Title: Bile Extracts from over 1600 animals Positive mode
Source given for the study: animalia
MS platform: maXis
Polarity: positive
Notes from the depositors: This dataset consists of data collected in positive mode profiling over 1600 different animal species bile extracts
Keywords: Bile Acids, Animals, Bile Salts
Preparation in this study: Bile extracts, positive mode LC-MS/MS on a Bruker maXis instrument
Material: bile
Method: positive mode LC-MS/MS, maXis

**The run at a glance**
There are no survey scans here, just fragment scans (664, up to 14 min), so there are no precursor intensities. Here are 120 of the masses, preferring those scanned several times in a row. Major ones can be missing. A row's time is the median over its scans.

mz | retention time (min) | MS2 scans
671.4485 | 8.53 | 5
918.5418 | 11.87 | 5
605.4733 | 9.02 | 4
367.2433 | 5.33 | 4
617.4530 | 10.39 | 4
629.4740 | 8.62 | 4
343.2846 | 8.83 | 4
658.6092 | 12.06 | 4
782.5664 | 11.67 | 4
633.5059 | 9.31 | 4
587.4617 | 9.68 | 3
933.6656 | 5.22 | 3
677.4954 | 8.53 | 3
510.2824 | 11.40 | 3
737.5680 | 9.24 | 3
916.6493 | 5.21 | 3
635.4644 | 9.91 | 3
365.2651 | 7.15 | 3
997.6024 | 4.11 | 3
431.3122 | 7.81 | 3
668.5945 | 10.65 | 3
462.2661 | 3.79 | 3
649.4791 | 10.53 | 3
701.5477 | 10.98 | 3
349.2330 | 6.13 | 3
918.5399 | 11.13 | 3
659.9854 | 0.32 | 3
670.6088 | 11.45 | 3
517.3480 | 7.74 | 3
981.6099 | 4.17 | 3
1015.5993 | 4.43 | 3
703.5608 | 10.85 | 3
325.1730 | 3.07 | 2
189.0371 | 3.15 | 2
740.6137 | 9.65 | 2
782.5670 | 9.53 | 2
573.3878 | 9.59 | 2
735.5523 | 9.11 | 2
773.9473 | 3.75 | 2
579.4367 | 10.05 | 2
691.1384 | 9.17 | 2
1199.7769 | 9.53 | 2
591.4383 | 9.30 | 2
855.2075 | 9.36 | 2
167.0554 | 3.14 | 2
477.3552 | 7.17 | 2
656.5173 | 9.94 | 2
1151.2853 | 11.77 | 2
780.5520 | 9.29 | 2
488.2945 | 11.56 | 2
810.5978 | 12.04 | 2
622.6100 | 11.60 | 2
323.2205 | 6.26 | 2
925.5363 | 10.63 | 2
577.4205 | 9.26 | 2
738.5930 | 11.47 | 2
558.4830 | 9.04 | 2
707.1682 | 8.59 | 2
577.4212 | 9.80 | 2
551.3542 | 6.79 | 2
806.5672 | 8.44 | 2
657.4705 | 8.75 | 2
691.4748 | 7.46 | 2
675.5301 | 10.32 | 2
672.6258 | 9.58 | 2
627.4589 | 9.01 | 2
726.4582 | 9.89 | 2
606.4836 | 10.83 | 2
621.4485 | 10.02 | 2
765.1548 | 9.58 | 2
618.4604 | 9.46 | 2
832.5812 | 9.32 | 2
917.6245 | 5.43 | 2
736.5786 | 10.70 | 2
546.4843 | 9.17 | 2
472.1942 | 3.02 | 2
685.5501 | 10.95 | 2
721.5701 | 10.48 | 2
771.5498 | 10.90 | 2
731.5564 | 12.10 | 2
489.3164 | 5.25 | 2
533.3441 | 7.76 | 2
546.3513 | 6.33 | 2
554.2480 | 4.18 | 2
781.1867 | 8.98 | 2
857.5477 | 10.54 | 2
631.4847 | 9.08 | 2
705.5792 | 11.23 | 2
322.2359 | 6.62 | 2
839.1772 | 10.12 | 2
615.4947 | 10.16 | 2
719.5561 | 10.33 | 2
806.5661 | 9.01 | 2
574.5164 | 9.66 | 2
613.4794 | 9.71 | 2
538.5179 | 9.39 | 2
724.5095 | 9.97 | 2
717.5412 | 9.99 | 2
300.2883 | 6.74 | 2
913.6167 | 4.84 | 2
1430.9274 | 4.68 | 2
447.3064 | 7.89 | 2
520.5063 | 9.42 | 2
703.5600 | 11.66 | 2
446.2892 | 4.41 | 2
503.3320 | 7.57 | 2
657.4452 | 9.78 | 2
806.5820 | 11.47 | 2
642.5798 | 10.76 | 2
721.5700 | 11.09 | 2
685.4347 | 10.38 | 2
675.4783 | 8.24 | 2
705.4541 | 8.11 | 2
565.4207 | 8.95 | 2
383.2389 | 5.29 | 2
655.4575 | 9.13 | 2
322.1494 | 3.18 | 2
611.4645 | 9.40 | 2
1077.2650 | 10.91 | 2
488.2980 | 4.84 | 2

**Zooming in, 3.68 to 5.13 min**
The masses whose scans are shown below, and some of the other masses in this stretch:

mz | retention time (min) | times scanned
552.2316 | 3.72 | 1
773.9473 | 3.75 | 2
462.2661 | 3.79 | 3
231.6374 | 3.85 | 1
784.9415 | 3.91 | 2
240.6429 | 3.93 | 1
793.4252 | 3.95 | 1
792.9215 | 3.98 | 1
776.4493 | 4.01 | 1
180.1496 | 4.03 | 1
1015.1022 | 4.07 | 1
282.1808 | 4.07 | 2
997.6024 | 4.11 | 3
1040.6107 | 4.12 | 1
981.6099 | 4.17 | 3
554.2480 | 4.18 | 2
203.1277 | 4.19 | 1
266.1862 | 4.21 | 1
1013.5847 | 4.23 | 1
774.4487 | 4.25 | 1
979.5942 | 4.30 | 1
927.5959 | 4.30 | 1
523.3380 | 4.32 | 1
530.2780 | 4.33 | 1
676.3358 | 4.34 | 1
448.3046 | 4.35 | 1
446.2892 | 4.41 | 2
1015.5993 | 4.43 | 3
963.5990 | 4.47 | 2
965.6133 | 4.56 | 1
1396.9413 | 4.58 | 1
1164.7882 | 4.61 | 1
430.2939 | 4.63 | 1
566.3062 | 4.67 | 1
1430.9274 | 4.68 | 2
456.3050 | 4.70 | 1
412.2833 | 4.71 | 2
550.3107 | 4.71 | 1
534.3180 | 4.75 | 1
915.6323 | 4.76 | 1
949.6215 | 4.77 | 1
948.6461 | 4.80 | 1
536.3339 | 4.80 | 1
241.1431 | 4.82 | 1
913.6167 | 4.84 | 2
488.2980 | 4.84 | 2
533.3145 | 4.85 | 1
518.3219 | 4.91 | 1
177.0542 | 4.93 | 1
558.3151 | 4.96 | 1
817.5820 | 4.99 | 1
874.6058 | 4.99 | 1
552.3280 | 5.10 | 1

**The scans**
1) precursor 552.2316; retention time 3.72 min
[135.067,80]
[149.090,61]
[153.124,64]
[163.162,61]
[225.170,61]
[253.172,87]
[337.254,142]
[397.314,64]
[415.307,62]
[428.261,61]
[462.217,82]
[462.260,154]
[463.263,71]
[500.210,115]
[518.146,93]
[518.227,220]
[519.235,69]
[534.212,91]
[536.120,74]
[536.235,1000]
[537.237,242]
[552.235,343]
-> Tentative formulas, best first: C25H40NNaO9P+, score 0.21.

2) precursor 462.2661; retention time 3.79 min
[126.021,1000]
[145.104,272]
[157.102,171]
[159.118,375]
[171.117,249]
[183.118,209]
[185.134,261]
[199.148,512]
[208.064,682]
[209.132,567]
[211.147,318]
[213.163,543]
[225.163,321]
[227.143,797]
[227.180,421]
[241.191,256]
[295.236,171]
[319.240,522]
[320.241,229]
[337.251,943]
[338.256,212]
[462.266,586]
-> Level 3: related to the [M+H-2H2O]+ ion of Taurodeoxycholic acid, CC(CCC(=O)NCCS(=O)(=O)O)C1CCC2C3CCC4CC(O)CCC4(C)C3CC(O)C12C, with -H2 (-2.0157 Da). Ion formula C26H40NO4S+. Treat the relationship as a lead only.
Annotated peaks:
m/z 126.021 C2H8NO3S+
m/z 145.104 C8H17S+
m/z 157.102 C12H13+
m/z 171.117 C13H15+
m/z 183.118 C11H19S+
m/z 199.148 C15H19+
m/z 208.064 C7H14NO4S+
m/z 209.132 C16H17+
m/z 211.147 C16H19+
m/z 213.163 C16H21+
m/z 225.163 C17H21+
m/z 227.143 C16H19O+
m/z 319.240 C24H31+
m/z 337.251 C24H33O+ loss of C2H7NO3S
m/z 462.266 C26H40NO4S+ (precursor)

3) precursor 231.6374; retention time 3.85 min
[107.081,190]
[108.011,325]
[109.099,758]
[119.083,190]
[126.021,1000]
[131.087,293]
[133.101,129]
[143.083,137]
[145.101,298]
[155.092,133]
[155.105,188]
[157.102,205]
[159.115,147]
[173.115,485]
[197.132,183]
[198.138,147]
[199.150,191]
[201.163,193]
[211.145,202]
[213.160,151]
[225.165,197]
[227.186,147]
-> No annotation.

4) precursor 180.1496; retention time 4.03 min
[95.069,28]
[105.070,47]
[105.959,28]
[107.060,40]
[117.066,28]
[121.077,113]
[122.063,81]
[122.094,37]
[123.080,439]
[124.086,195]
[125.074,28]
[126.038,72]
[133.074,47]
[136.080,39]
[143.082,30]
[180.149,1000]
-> Ion C10H18N3+, likely [M+H]+ of C10H17N3; structure open. Confidence 0.72.
Annotated peaks:
m/z 105.070 C8H9+ loss of C2H9N3
m/z 107.060 C6H7N2+ loss of C4H11N
m/z 123.080 C6H9N3+•
m/z 124.086 C6H10N3+ loss of C4H8
m/z 180.149 C10H18N3+ (precursor)

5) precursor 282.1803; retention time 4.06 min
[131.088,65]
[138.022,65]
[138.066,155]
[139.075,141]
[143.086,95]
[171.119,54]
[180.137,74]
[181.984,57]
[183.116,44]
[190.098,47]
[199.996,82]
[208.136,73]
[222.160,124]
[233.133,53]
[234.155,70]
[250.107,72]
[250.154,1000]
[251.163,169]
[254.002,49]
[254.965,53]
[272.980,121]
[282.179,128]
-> Tentative composition C14H24N3O3+. Confidence 0.54.
Annotated peaks:
m/z 138.066 C6H8N3O+ loss of C8H16O2
m/z 139.075 C8H11O2+ loss of C6H13N3O
m/z 143.086 C11H11+
m/z 180.137 C11H18NO+ loss of C3H6N2O2
m/z 222.160 C12H20N3O+ loss of C2H4O2
m/z 250.154 C13H20N3O2+ loss of CH4O
m/z 251.163 C13H21N3O2+•
m/z 282.179 C14H24N3O3+ (precursor)

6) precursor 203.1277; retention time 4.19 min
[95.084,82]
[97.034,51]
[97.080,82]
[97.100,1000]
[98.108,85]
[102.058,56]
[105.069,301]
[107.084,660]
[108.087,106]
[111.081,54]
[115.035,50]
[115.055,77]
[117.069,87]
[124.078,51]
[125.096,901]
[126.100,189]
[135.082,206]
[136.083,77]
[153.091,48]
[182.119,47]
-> Ion C10H19O4+, likely [M+H]+ of C10H18O4; structure open. Confidence 0.82.
Annotated peaks:
m/z 95.084 C7H11+ loss of C3H8O4
m/z 97.100 C7H13+ loss of C3H6O4
m/z 105.069 C8H9+
m/z 107.084 C8H11+
m/z 111.081 C7H11O+ loss of C3H8O3
m/z 115.055 C9H7+
m/z 117.069 C9H9+
m/z 125.096 C8H13O+ loss of C2H6O3
m/z 153.091 C9H13O2+
Possible structures for C10H18O4 [M+H]+ (probability):
6% COC(=O)CCCCCCCC(=O)O
4% 8-acetyloxyoctanoic acid, CC(=O)OCCCCCCCC(=O)O (in silico)
90% not listed

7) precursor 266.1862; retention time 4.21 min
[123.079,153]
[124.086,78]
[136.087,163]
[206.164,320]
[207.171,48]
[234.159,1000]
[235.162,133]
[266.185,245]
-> Neutral losses: CH4O to 234.159, C2H4O2 to 206.164. Tentative formulas, best first: C14H24N3O2+, score 0.39.

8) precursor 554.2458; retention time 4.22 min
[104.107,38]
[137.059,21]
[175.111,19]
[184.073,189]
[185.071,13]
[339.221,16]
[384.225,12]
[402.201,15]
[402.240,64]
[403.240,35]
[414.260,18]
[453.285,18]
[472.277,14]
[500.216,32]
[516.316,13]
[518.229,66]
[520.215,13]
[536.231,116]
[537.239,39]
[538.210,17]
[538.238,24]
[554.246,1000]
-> Neutral losses: 3 H2O to 500.216. Small ions: 104.107 C5H14NO+.

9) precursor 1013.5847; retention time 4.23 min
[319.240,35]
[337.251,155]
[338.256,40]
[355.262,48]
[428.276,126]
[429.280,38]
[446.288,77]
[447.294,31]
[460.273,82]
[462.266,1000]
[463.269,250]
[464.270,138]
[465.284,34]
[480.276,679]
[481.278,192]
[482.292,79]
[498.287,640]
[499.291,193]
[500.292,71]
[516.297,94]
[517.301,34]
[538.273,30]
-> Tentative composition C52H89N2O13S2+. Another ion of the same compound would help confirm this. Confidence 0.70.
Annotated peaks:
m/z 355.262 C24H35O2+

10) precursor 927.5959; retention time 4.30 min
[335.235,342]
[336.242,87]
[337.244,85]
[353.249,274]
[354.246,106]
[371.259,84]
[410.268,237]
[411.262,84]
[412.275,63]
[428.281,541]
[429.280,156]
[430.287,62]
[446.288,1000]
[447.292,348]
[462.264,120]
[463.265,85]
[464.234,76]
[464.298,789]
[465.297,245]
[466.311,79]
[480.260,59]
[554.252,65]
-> Tentative composition C52H83N2O12+. Confidence 0.86. Class: Steroids and steroid derivatives.
Annotated peaks:
m/z 335.235 C24H31O+
m/z 353.249 C24H33O2+
m/z 354.246 C16H36NO7+
m/z 410.268 C26H36NO3+
m/z 411.262 C25H35N2O3+
m/z 446.288 C26H40NO5+
m/z 462.264 C29H36NO4+
m/z 464.234 C35H30N+
m/z 464.298 C26H42NO6+

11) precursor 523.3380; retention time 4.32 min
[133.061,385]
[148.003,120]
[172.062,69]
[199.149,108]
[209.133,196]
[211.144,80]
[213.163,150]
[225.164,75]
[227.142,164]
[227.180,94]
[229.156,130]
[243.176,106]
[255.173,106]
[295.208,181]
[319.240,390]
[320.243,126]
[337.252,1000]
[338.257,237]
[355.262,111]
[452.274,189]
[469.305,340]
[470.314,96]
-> Ion formula C28H47N2O7+; adduct and structure open.

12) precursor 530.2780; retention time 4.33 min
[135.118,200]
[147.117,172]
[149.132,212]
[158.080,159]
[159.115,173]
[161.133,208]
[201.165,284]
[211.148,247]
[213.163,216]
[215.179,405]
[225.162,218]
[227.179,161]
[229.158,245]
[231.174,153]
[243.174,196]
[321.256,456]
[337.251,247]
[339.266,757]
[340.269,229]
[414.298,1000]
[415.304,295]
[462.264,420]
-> [M+H]+ of C26H43NO8S; best candidate, uncertain: glycodeoxycholic acid 3-sulfate, CC(CCC(=O)NCC(=O)O)C1CCC2C3CCC4CC(OS(=O)(=O)O)CCC4(C)C3CC(O)C12C. Confidence 0.55. Class: Steroids and steroid derivatives.
Annotated peaks:
m/z 147.117 C11H15+
m/z 149.132 C11H17+
m/z 158.080 C7H12NO3+
m/z 161.133 C12H17+
m/z 211.148 C16H19+
m/z 213.163 C16H21+
m/z 215.179 C16H23+
m/z 225.162 C17H21+
m/z 227.179 C17H23+
m/z 229.158 C16H21O+
m/z 231.174 C16H23O+
m/z 243.174 C17H23O+
m/z 321.256 C24H33+
m/z 337.251 C24H33O+
m/z 339.266 C24H35O+
m/z 415.304 C23H43O6+ loss of C3HNO2S
Possible structures for C26H43NO8S [M+H]+ (probability):
55% glycodeoxycholic acid 3-sulfate, CC(CCC(=O)NCC(=O)O)C1CCC2C3CCC4CC(OS(=O)(=O)O)CCC4(C)C3CC(O)C12C
9% CC(CCC(=O)NCC(=O)O)C1CCC2C3C(O)CC4CC(OS(=O)(=O)O)CCC4(C)C3CCC12C
5% glycochenodeoxycholic acid 7-sulfate, CC(CCC(=O)NCC(=O)O)C1CCC2C3C(OS(=O)(=O)O)CC4CC(O)CCC4(C)C3CCC12C
31% not listed

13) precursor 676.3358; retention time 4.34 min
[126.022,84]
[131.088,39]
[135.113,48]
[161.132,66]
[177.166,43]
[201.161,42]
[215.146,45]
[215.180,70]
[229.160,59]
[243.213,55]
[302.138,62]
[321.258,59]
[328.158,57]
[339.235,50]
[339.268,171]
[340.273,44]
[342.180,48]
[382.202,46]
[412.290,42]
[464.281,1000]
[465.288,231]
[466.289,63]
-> Ion C32H54NO12S+, likely [M+H]+ of C32H53NO12S; structure open. Confidence 0.76.
Annotated peaks:
m/z 126.022 C2H8NO3S+
m/z 161.132 C12H17+
m/z 215.146 C12H23OS+
m/z 215.180 C13H27S+
m/z 229.160 C13H25OS+
m/z 243.213 C15H31S+
m/z 302.138 C17H20NO4+
m/z 382.202 C20H32NO4S+
m/z 412.290 C19H42NO8+
m/z 465.288 C23H45O7S+
Possible structures for C32H53NO12S [M+H]+ (probability):
19% CC(CCC(=O)NCCS(=O)(=O)O)C1CCC2C3C(O)CC4CC(OC5OC(C(=O)O)C(O)C(O)C5O)CCC4(C)C3CCC12C (in silico)
81% not listed

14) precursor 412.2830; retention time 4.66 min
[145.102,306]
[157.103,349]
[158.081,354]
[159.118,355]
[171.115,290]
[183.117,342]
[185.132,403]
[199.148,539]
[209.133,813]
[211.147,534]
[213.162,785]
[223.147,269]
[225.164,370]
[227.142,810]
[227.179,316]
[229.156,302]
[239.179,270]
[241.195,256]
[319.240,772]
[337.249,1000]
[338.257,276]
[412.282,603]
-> Ion C26H38NO3+, likely [M+H-2H2O]+ of C26H41NO5; structure open. Confidence 0.88. Class: Steroids and steroid derivatives.
Annotated peaks:
m/z 145.102 C11H13+
m/z 158.081 C7H12NO3+
m/z 183.117 C14H15+
m/z 185.132 C14H17+
m/z 199.148 C15H19+
m/z 209.133 C16H17+
m/z 211.147 C16H19+
m/z 213.162 C16H21+ loss of C10H17NO3
m/z 223.147 C17H19+ loss of C9H19NO3
m/z 225.164 C17H21+ loss of C9H17NO3
m/z 227.142 C16H19O+ loss of C10H19NO2
m/z 227.179 C17H23+ loss of C9H15NO3
m/z 239.179 C18H23+ loss of C8H15NO3
m/z 241.195 C18H25+ loss of C8H13NO3
m/z 319.240 C24H31+ loss of C2H7NO3
m/z 337.249 C24H33O+ loss of C2H5NO2
m/z 338.257 C24H34O+•
m/z 412.282 C26H38NO3+ (precursor)

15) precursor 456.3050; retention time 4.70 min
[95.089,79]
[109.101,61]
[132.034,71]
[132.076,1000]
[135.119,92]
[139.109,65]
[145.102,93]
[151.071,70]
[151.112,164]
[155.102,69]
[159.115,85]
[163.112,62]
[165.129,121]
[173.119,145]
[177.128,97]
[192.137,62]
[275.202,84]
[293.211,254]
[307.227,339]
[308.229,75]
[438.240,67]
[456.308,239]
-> Small ions: 163.112 C11H15O+, 151.112 C10H15O+, 109.101 C8H13+.

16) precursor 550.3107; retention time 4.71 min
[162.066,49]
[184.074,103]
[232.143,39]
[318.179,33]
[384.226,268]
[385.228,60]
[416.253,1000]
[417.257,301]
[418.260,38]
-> Ion formula C26H49NO9P+; adduct and structure open. This scan alone may not settle the call. Confidence 0.92.
Annotated peaks:
m/z 184.074 C5H15NO4P+
m/z 416.253 C21H39NO5P+ loss of C5H10O4

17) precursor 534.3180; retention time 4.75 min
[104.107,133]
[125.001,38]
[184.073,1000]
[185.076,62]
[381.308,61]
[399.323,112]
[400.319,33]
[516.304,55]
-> Tentatively the lipid PC 18:2 (C26H48NO8P, [M+H]+). Confidence 0.55.
Annotated peaks:
m/z 104.107 C5H14NO+
m/z 184.073 C5H15NO4P+
m/z 516.304 C26H47NO7P+ loss of H2O

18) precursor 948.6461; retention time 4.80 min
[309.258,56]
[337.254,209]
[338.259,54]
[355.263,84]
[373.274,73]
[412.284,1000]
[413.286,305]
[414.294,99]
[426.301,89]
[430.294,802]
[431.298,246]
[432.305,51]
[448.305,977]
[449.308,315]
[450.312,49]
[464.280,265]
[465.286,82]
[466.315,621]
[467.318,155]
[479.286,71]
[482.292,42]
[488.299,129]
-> Tentative composition C52H90N3O12+. Another ion of the same compound would help confirm this. Confidence 0.86.
Annotated peaks:
m/z 309.258 C23H33+
m/z 355.263 C24H35O2+
m/z 373.274 C24H37O3+
m/z 412.284 C26H38NO3+
m/z 414.294 C21H40N3O5+
m/z 426.301 C27H40NO3+
m/z 430.294 C26H40NO4+
m/z 432.305 C21H42N3O6+
m/z 448.305 C26H42NO5+
m/z 464.280 C29H38NO4+
m/z 466.315 C26H44NO6+
m/z 488.299 C28H42NO6+

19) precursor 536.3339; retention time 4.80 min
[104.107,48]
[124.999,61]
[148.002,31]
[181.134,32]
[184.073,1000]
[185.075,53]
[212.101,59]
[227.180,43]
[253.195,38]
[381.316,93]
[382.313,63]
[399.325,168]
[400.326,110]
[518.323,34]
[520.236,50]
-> Ion C26H51NO8P+, likely [M+H]+ of C26H50NO8P; structure open. Confidence 0.94. Class: Glycerophospholipids.
Annotated peaks:
m/z 104.107 C5H14NO+
m/z 124.999 C2H6O4P+
m/z 184.073 C5H15NO4P+
m/z 227.180 C17H23+

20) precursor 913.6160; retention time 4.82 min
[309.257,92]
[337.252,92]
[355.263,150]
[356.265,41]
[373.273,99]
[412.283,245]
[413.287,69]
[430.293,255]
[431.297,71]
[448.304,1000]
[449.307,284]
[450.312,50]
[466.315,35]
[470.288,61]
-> Tentative composition C52H85N2O11+. This scan alone may not settle the call. Confidence 0.72.
Annotated peaks:
m/z 309.257 C23H33+
m/z 337.252 C24H33O+
m/z 355.263 C24H35O2+
m/z 373.273 C24H37O3+
m/z 412.283 C26H38NO3+
m/z 430.293 C26H40NO4+
m/z 448.304 C26H42NO5+
m/z 470.288 C28H40NO5+
Possible structures for C52H84N2O11 [M+H]+ (probability):
32% CC(CCC(=O)NCC(=O)OC1CCC2(C)C(C1)CC(O)C1C2CC(O)C2(C)C(C(C)CCC(=O)NCC(=O)O)CCC12)C1CCC2C3C(O)CC4CC(O)CCC4(C)C3CC(O)C12C
68% not listed

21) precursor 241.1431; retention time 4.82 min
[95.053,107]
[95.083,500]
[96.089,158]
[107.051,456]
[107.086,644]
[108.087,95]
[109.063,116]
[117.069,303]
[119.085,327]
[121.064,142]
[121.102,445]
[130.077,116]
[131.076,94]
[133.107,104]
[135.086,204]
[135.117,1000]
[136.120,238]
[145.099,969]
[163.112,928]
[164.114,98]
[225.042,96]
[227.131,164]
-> Tentative composition C13H21O4+. Confidence 0.84.
Annotated peaks:
m/z 107.086 C8H11+ loss of C5H10O4
m/z 109.063 C7H9O+ loss of C6H12O3
m/z 117.069 C9H9+
m/z 119.085 C9H11+ loss of C4H10O4
m/z 121.064 C8H9O+ loss of C5H12O3
m/z 121.102 C9H13+ loss of C4H8O4
m/z 130.077 C10H10+•
m/z 135.117 C10H15+ loss of C3H6O4
m/z 163.112 C11H15O+ loss of C2H6O3

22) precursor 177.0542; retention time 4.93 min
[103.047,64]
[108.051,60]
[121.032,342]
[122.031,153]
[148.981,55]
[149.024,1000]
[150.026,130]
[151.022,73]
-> Ion formula C10H9O3+; adduct and structure open. This scan alone may not settle the call.

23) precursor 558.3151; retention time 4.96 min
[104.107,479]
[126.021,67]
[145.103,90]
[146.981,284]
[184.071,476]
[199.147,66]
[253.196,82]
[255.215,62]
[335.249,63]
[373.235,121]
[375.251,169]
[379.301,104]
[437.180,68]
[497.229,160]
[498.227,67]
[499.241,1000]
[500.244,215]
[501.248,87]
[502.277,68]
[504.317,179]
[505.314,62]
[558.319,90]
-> Ion C26H50NNaO8P+, likely [M+Na]+ of C26H50NO8P; structure open. Confidence 0.88. Class: Glycerophospholipids.
Annotated peaks:
m/z 104.107 C5H14NO+
m/z 146.981 C2H5NaO4P+
m/z 253.196 C19H25+
m/z 499.241 C23H41NaO8P+ loss of C3H9N
m/z 558.319 C26H50NNaO8P+ (precursor)

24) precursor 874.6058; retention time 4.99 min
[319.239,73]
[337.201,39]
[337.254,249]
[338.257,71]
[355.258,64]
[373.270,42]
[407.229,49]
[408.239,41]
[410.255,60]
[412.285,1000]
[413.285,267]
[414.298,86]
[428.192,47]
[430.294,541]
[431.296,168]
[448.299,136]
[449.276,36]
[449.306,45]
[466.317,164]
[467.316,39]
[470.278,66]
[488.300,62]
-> Tentative composition C50H84NO11+. Another ion of the same compound would help confirm this. Confidence 0.85.
Annotated peaks:
m/z 319.239 C24H31+
m/z 373.270 C24H37O3+
m/z 408.239 C22H34NO6+
m/z 410.255 C22H36NO6+
m/z 412.285 C26H38NO3+
m/z 414.298 C26H40NO3+
m/z 428.192 C20H30NO9+
m/z 430.294 C26H40NO4+
m/z 448.299 C33H38N+
m/z 466.317 C26H44NO6+
m/z 488.300 C28H42NO6+

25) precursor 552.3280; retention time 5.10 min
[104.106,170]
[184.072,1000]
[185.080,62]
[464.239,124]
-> Ion C26H51NO9P+, likely [M+H]+ of C26H50NO9P; structure open. Confidence 0.98. Class: Glycerophospholipids.
Annotated peaks:
m/z 104.106 C5H14NO+
m/z 184.072 C5H15NO4P+
m/z 185.080 C9H13O4+
m/z 464.239 C21H39NO8P+ loss of C5H12O

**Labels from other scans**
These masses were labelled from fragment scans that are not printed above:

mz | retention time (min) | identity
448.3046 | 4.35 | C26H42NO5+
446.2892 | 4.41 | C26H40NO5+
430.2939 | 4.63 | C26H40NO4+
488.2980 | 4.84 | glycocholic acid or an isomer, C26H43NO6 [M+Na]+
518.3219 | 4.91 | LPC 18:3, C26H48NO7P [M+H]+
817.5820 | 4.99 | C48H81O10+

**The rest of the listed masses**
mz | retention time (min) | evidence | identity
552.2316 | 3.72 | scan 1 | not assigned
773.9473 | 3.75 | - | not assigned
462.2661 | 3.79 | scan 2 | C26H40NO4S+
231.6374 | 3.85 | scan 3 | not assigned
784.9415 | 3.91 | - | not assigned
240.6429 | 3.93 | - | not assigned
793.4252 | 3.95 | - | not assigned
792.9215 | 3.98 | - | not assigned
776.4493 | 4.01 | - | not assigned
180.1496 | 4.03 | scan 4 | probably C10H17N3 [M+H]+
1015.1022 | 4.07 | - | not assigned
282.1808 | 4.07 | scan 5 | tentatively C14H24N3O3+
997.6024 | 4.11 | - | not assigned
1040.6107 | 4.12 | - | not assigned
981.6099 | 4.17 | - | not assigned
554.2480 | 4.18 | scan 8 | not assigned
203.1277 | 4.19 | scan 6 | probably C10H18O4 [M+H]+
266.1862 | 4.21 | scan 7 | not assigned
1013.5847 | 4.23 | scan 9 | tentatively C52H89N2O13S2+
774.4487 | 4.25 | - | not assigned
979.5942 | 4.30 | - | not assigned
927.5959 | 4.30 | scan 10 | tentatively C52H83N2O12+
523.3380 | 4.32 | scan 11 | probably C28H47N2O7+
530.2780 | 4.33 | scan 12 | tentatively glycodeoxycholic acid 3-sulfate, C26H43NO8S [M+H]+
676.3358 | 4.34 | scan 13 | probably C32H53NO12S [M+H]+
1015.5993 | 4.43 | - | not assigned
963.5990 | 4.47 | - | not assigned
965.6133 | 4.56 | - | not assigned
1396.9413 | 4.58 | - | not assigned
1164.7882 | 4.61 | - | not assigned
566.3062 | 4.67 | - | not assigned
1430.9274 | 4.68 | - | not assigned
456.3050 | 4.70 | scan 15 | not assigned
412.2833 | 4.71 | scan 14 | probably C26H41NO5 [M+H-2H2O]+
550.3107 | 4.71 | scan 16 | probably C26H49NO9P+
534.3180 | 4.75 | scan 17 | tentatively PC 18:2, C26H48NO8P [M+H]+
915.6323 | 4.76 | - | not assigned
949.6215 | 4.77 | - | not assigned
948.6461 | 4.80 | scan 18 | tentatively C52H90N3O12+
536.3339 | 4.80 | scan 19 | probably C26H50NO8P [M+H]+
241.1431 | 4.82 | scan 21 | tentatively C13H21O4+
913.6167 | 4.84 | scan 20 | tentatively C52H85N2O11+
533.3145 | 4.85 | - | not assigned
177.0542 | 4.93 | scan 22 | probably C10H9O3+
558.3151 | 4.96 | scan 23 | probably C26H50NO8P [M+Na]+
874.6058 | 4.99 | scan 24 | tentatively C50H84NO11+
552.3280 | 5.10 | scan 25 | probably C26H50NO9P [M+H]+